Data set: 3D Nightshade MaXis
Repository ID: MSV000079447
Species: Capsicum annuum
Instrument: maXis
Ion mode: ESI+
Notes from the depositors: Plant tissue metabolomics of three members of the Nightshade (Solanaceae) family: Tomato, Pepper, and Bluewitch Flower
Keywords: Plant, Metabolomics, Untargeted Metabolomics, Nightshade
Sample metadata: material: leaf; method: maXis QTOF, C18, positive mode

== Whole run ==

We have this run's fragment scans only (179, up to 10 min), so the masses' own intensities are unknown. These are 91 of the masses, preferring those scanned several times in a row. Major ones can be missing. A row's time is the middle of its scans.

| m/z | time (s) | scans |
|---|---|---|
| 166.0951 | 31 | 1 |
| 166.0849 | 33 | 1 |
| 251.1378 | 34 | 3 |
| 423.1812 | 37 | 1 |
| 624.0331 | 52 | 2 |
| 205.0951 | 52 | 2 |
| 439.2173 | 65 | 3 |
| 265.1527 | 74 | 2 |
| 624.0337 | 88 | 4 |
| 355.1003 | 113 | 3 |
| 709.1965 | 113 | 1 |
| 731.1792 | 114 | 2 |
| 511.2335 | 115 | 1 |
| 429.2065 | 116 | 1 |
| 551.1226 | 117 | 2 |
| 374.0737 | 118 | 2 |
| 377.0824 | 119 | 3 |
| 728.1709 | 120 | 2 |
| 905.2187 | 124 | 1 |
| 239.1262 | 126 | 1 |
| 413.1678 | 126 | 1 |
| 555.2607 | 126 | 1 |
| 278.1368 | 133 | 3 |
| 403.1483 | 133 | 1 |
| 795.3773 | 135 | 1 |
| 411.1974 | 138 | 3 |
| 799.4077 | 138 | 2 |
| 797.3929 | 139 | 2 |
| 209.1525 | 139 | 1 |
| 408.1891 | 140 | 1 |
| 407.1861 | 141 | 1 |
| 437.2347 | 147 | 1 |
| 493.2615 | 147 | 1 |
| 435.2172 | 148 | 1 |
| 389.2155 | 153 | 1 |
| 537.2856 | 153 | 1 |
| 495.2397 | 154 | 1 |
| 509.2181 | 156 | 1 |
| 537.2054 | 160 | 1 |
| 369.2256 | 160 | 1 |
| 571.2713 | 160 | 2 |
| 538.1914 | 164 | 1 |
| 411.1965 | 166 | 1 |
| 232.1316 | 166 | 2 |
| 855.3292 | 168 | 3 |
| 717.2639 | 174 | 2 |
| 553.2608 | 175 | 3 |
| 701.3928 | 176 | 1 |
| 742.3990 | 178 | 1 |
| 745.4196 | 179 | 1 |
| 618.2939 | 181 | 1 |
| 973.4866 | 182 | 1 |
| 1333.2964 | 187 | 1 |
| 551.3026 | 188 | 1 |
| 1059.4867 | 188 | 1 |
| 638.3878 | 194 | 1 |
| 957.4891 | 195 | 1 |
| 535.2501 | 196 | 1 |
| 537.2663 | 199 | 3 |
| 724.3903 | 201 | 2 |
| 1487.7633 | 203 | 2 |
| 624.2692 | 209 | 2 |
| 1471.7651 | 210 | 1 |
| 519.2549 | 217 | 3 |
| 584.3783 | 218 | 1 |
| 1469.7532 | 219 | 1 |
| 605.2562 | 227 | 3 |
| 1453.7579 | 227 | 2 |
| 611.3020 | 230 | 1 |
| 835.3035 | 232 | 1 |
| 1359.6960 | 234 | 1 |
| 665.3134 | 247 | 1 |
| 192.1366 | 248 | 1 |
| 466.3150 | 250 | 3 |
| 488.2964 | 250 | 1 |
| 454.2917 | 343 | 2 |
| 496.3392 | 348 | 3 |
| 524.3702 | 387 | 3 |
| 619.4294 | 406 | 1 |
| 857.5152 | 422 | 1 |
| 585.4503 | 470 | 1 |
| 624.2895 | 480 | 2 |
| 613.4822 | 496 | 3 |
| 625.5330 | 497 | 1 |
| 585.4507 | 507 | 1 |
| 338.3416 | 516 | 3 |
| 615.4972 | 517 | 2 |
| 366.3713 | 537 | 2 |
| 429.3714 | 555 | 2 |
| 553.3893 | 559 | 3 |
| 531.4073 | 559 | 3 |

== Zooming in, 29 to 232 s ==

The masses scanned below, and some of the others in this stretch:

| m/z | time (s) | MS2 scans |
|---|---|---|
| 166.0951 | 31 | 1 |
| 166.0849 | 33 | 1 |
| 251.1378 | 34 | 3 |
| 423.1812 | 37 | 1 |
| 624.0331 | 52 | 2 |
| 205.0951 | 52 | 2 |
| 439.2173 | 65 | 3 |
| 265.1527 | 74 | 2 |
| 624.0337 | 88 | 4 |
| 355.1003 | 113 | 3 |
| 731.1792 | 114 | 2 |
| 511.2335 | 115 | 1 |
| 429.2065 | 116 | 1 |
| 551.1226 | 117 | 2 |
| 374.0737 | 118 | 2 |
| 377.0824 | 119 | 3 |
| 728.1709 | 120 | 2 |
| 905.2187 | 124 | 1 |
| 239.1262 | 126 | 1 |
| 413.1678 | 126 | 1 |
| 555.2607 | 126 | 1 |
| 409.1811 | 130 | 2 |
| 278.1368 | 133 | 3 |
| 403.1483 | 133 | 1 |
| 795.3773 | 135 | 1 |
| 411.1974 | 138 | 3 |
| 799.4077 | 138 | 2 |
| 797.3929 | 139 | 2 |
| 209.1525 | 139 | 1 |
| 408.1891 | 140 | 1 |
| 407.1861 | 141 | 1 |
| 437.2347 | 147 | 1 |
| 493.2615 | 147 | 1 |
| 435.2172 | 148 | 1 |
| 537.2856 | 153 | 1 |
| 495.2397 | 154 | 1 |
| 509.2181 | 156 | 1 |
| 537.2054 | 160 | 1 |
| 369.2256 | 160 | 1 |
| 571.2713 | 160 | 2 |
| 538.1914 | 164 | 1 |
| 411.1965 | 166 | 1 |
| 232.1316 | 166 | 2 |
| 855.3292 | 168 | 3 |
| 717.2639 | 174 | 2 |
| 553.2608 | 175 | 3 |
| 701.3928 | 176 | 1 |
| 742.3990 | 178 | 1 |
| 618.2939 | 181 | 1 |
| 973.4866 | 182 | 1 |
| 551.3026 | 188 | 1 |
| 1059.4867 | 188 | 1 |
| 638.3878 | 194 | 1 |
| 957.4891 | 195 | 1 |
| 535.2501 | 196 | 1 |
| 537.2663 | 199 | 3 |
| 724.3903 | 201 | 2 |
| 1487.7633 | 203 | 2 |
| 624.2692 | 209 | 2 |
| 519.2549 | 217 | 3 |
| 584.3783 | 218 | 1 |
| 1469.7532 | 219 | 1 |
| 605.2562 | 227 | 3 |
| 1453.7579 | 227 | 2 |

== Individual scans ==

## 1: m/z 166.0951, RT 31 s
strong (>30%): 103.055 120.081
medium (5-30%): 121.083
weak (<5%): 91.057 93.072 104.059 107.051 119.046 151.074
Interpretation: No formula scored well. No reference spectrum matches.

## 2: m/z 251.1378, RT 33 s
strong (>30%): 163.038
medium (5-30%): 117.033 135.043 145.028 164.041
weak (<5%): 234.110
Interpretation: [M+H]+ of C13H18N2O3, probably Caffeoyl putrescin, NCCCCNC(=O)C=Cc1ccc(O)c(O)c1. (p = 0.88). Likely class: Cinnamic acids and derivatives.
Annotated peaks: 117.033 = C8H5O+ | 135.043 = C8H7O2+ (*C=Cc1ccc(O)c(O)c1) | 163.038 = C9H7O3+ caffeoyl acylium
Candidates for C13H18N2O3 [M+H]+, with the chance of each: Caffeoyl putrescin, NCCCCNC(=O)C=Cc1ccc(O)c(O)c1 88% | not listed 12%

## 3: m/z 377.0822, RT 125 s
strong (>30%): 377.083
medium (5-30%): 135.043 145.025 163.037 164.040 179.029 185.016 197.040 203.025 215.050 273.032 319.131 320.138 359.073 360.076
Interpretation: Tentative composition C16H18NaO9+. This scan alone may not settle the call.

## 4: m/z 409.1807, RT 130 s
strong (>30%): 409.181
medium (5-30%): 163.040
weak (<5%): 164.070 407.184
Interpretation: Tentative composition C19H30NaO8+. This scan alone may not settle the call.

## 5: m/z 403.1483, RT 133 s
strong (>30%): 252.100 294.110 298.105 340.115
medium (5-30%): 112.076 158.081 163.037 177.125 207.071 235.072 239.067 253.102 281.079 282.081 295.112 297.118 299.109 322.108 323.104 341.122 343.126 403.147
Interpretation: Tentative composition C20H23N2O7+. (p = 0.69).
Annotated peaks: 112.076 = C6H10NO+ | 158.081 = C7H12NO3+ | 163.037 = C9H7O3+ | 235.072 = C11H11N2O4+ | 239.067 = C10H11N2O5+ | 252.100 = C16H14NO2+ | 281.079 = C17H13O4+ | 294.110 = C18H16NO3+ | 298.105 = C17H16NO4+ | 322.108 = C19H16NO4+ | 340.115 = C19H18NO5+ loss of CH5NO2 | 343.126 = C18H19N2O5+ loss of C2H4O2 | 403.147 = C20H23N2O7+ precursor
Candidates for C20H22N2O7 [M+H]+, with the chance of each: CC(=O)NC(Cc1ccc(O)c(-c2cc(CC(N)C(=O)O)ccc2O)c1)C(=O)O (in silico) 12% | not listed 88%

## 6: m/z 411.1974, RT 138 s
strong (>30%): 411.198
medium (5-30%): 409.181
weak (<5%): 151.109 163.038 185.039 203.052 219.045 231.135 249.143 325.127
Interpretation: Tentative composition C19H32NaO8+.

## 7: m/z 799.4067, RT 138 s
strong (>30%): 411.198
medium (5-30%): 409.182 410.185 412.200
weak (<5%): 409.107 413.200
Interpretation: Tentative composition C38H64NaO16+. (p = 0.73)

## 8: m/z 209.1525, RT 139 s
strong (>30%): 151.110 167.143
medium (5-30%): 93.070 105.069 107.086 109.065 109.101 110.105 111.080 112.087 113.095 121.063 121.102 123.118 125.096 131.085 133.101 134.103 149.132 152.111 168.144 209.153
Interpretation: Ion C13H21O2+, likely [M+H]+ of C13H20O2; structure open. (p = 0.83).
Annotated peaks: 93.070 = C7H9+ | 105.069 = C8H9+ | 107.086 = C8H11+ | 109.065 = C7H9O+ | 109.101 = C8H13+ | 111.080 = C7H11O+ loss of C6H10O | 113.095 = C7H13O+ loss of C6H8O | 121.063 = C8H9O+ loss of C5H12O | 121.102 = C9H13+ loss of C4H8O2 | 125.096 = C8H13O+ loss of C5H8O | 131.085 = C10H11+ | 133.101 = C10H13+ loss of C3H8O2 | 149.132 = C11H17+ loss of C2H4O2 | 151.110 = C10H15O+ loss of C3H6O | 167.143 = C11H19O+ loss of C2H2O | 209.153 = C13H21O2+ precursor

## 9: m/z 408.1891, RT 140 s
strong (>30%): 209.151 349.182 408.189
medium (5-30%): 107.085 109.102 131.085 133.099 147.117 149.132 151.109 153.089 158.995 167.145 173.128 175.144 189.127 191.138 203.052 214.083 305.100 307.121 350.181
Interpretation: Fragments with one fitting formula: 149.132 C11H17+, 147.117 C11H15+, 131.085 C10H11+, 107.085 C8H11+. No formula scored well. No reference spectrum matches.

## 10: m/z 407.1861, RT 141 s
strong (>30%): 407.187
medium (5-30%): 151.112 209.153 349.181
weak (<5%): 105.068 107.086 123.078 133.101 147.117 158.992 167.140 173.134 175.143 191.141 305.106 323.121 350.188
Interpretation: Fragments with one fitting formula: 147.117 C11H15+, 133.101 C10H13+, 107.086 C8H11+. No formula scored well. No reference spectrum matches.

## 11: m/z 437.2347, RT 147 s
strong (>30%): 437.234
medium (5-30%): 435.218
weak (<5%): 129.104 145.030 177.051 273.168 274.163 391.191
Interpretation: Tentative composition C18H38NaO10+. Another ion of the same compound would help confirm this.

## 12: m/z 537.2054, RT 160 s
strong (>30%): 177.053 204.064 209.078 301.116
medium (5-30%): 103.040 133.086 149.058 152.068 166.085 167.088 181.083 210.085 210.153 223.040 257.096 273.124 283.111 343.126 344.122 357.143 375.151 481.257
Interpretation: Mass differences fit C6H10O5 to 375.151, C6H12O6 to 357.143. No formula scored well. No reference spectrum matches.

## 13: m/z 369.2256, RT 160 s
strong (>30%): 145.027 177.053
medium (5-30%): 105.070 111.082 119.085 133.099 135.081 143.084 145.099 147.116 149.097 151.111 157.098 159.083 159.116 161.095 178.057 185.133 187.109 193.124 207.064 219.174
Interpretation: Fragments with one fitting formula: 159.116 C12H15+, 147.116 C11H15+, 135.081 C9H11O+, 105.070 C8H9+. No formula scored well. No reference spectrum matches.

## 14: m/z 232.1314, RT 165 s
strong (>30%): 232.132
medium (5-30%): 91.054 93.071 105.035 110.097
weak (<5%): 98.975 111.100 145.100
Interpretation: [M+H]+ of C14H17NO2, probably [(1R,5S)-8-azabicyclo[3.2.1]octan-3-yl] benzoate, O=C(OC1CC2CCC(C1)N2)c1ccccc1. (p = 0.70). Likely class: Benzene and substituted derivatives.
Annotated peaks: 91.054 = C7H7+ | 93.071 = C7H9+ | 110.097 = C7H12N+ (*C1CC2CCC(C1)N2) | 145.100 = C11H13+ loss of C3H5NO2 | 232.132 = C14H18NO2+ precursor
Candidates for C14H17NO2 [M+H]+, with the chance of each: [(1R,5S)-8-azabicyclo[3.2.1]octan-3-yl] benzoate, O=C(OC1CC2CCC(C1)N2)c1ccccc1 70% | not listed 30%

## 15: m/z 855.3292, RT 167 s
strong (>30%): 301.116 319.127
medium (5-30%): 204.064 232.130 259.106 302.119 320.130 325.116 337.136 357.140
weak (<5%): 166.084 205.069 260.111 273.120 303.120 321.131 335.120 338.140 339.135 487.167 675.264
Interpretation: Tentative composition C41H51N4O16+. (p = 0.77).
Annotated peaks: 204.064 = C11H10NO3+ | 259.106 = C14H15N2O3+ | 301.116 = C16H17N2O4+ | 319.127 = C16H19N2O5+ | 325.116 = C18H17N2O4+

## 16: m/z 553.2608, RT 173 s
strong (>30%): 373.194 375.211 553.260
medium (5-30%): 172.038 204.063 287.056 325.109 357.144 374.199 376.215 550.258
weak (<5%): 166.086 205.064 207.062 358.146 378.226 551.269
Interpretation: Tentative composition C26H42NaO11+. This scan alone may not settle the call. (p = 0.70).
Annotated peaks: 207.062 = C9H12NaO4+ | 287.056 = C15H11O6+ | 373.194 = C20H30NaO5+ | 375.211 = C20H32NaO5+ | 553.260 = C26H42NaO11+ precursor

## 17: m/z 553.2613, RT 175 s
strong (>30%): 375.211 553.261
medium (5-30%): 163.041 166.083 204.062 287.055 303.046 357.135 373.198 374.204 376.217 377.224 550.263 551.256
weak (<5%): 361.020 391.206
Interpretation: Tentative composition C26H42NaO11+. (p = 0.72).
Annotated peaks: 287.055 = C15H11O6+ | 357.135 = C13H25O11+ | 373.198 = C20H30NaO5+ | 375.211 = C20H32NaO5+ | 391.206 = C20H32NaO6+

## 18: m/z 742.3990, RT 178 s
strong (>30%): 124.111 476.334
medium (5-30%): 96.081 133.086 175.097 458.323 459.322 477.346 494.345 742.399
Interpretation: Fragments with one fitting formula: 124.111 C8H14N+, 96.081 C6H10N+. No formula scored well. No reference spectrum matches.

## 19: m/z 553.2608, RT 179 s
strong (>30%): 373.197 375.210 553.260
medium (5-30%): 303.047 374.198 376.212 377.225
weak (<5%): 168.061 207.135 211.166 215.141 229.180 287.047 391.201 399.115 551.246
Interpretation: Tentative composition C26H42NaO11+. (p = 0.72).
Annotated peaks: 207.135 = C11H20NaO2+ | 211.166 = C11H24NaO2+ | 229.180 = C13H25O3+ | 373.197 = C20H30NaO5+ | 375.210 = C20H32NaO5+ | 553.260 = C26H42NaO11+ precursor

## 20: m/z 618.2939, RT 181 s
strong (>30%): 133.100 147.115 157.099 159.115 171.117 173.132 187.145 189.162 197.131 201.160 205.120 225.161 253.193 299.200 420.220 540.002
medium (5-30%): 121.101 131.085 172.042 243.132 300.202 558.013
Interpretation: Tentative composition C29H48NO11S+. (p = 0.71).
Annotated peaks: 121.101 = C9H13+ | 131.085 = C10H11+ | 133.100 = C10H13+ | 147.115 = C11H15+ | 157.099 = C12H13+ | 159.115 = C12H15+ | 171.117 = C13H15+ | 172.042 = C7H10NO2S+ | 173.132 = C13H17+ | 189.162 = C14H21+ | 197.131 = C15H17+ | 205.120 = C13H17O2+ | 225.161 = C17H21+ | 253.193 = C19H25+ | 299.200 = C20H27O2+

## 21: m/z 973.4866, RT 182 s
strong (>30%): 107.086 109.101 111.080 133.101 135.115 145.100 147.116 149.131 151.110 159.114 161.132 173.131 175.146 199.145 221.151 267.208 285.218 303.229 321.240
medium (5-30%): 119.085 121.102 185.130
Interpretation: Fragments with one fitting formula: 161.132 C12H17+, 133.101 C10H13+, 121.102 C9H13+, 119.085 C9H11+, 109.101 C8H13+, 107.086 C8H11+. No formula scored well. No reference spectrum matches.

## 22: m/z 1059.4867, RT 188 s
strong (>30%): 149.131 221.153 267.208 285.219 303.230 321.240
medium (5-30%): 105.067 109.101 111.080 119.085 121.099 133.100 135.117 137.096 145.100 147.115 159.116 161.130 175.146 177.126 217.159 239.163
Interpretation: Fragments with one fitting formula: 159.116 C12H15+, 145.100 C11H13+, 135.117 C10H15+, 119.085 C9H11+, 109.101 C8H13+. No formula scored well. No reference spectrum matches.

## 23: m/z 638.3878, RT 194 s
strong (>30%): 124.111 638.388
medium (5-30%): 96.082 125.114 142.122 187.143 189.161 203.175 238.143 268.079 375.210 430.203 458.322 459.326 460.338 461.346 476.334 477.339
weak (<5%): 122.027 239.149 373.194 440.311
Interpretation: Mass differences fit C6H10O5 to 476.334, C6H12O6 to 458.322. Fragments with one fitting formula: 124.111 C8H14N+. No formula scored well. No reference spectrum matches.

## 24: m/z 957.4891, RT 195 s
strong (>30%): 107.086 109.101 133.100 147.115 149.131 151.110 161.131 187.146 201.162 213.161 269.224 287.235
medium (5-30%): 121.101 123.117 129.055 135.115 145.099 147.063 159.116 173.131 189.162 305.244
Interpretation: Fragments with one fitting formula: 123.117 C9H15+, 121.101 C9H13+, 109.101 C8H13+, 107.086 C8H11+. No formula scored well. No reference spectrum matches.

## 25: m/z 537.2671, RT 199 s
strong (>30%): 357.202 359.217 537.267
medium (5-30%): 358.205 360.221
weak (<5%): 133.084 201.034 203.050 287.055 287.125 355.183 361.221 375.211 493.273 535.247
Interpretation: Ion C26H42NaO10+, likely [M+Na]+ of C26H42O10; structure open. (p = 0.86).
Annotated peaks: 203.050 = C6H12NaO6+ | 357.202 = C20H30NaO4+ | 537.267 = C26H42NaO10+ precursor

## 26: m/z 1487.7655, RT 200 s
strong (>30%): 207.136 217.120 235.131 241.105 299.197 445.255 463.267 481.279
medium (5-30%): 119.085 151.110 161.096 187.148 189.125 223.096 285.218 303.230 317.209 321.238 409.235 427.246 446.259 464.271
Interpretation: Fragments with one fitting formula: 119.085 C9H11+. No formula scored well. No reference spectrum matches.

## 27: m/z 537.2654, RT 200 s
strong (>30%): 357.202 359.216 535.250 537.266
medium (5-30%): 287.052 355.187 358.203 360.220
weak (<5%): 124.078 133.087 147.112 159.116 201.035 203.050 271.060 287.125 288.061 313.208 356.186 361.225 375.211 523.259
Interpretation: Ion C26H42NaO10+, likely [M+Na]+ of C26H42O10; structure open. (p = 0.85).
Annotated peaks: 159.116 = C12H15+ | 201.035 = C6H10NaO6+ | 203.050 = C6H12NaO6+ | 271.060 = C15H11O5+ | 355.187 = C20H28NaO4+ | 357.202 = C20H30NaO4+ | 359.216 = C20H32NaO4+ | 375.211 = C20H32NaO5+ | 537.266 = C26H42NaO10+ precursor

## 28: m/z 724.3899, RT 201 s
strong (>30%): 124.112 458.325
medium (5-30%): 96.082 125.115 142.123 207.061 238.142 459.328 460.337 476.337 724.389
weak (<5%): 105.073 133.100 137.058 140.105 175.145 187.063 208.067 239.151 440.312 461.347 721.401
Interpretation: Tentative composition C37H58NO13+. (p = 0.58).
Annotated peaks: 124.112 = C8H14N+ | 142.123 = C8H16NO+ | 238.142 = C13H20NO3+ | 458.325 = C28H44NO4+ | 461.347 = C25H49O7+ | 476.337 = C28H46NO5+ | 724.389 = C37H58NO13+ precursor

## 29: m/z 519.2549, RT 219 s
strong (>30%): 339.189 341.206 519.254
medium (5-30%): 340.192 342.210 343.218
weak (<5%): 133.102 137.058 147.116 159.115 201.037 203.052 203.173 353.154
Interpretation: Ion C26H40NaO9+, likely [M+Na]+ of C26H40O9; structure open.

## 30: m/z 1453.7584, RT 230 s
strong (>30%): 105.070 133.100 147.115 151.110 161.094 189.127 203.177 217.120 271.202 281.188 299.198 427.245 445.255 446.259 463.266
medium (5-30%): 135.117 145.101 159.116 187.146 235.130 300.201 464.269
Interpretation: Fragments with one fitting formula: 159.116 C12H15+, 145.101 C11H13+, 135.117 C10H15+, 105.070 C8H9+. No formula scored well. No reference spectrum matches.

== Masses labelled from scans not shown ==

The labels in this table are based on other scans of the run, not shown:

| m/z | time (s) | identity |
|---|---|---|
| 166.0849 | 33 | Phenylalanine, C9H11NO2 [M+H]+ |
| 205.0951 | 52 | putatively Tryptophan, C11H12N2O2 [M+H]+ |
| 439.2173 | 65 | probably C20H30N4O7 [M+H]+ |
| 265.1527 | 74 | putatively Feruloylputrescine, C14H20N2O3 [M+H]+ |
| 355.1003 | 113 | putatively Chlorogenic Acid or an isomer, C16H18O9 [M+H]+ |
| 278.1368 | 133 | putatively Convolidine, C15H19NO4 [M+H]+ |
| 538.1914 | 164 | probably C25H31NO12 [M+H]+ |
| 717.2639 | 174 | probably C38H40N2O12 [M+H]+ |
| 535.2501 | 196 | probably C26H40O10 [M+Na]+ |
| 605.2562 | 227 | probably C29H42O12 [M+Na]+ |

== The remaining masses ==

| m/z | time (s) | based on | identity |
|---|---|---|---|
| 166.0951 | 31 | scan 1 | not assigned |
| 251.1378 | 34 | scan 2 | likely Caffeoyl putrescin, C13H18N2O3 [M+H]+ |
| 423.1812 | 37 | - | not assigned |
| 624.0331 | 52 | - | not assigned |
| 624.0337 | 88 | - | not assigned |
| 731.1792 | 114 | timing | probably [2M+Na]+ of the molecule that gives 355.1003 (putatively Chlorogenic Acid or an isomer) |
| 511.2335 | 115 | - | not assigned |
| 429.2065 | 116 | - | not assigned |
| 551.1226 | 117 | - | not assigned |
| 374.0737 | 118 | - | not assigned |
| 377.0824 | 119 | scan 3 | tentatively C16H18NaO9+ |
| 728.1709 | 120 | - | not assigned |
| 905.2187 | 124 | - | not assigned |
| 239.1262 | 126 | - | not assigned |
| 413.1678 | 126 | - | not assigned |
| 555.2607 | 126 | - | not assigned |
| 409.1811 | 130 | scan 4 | tentatively C19H30NaO8+ |
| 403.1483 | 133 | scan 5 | tentatively C20H23N2O7+ |
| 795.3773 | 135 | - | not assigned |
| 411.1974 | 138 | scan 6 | tentatively C19H32NaO8+ |
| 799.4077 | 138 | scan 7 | tentatively C38H64NaO16+ |
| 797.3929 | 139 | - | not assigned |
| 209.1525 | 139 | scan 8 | probably C13H20O2 [M+H]+ |
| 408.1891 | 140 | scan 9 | not assigned |
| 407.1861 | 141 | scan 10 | not assigned |
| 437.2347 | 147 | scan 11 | tentatively C18H38NaO10+ |
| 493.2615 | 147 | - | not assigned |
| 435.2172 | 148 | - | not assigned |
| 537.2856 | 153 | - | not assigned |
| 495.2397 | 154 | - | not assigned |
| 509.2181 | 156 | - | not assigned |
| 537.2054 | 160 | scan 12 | not assigned |
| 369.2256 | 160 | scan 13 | not assigned |
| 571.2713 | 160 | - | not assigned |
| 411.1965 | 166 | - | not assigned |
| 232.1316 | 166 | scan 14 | likely [(1R,5S)-8-azabicyclo[3.2.1]octan-3-yl] benzoate, C14H17NO2 [M+H]+ |
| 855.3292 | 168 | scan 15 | tentatively C41H51N4O16+ |
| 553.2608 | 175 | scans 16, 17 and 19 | tentatively C26H42NaO11+ |
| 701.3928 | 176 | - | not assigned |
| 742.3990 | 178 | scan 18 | not assigned |
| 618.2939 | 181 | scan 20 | tentatively C29H48NO11S+ |
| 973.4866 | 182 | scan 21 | not assigned |
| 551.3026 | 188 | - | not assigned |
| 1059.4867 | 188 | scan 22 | not assigned |
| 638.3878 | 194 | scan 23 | not assigned |
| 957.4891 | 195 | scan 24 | not assigned |
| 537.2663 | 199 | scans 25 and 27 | probably C26H42O10 [M+Na]+ |
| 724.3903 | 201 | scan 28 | tentatively C37H58NO13+ |
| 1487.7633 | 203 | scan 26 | not assigned |
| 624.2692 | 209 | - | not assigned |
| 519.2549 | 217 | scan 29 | probably C26H40O9 [M+Na]+ |
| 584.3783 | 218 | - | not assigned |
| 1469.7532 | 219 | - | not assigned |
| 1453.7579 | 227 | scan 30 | not assigned |

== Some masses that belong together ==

- At 113 s, 2 masses probably come from one molecule, putatively Chlorogenic Acid or an isomer (C16H18O9): 355.1003 [M+H]+ and 731.1792 [2M+Na]+.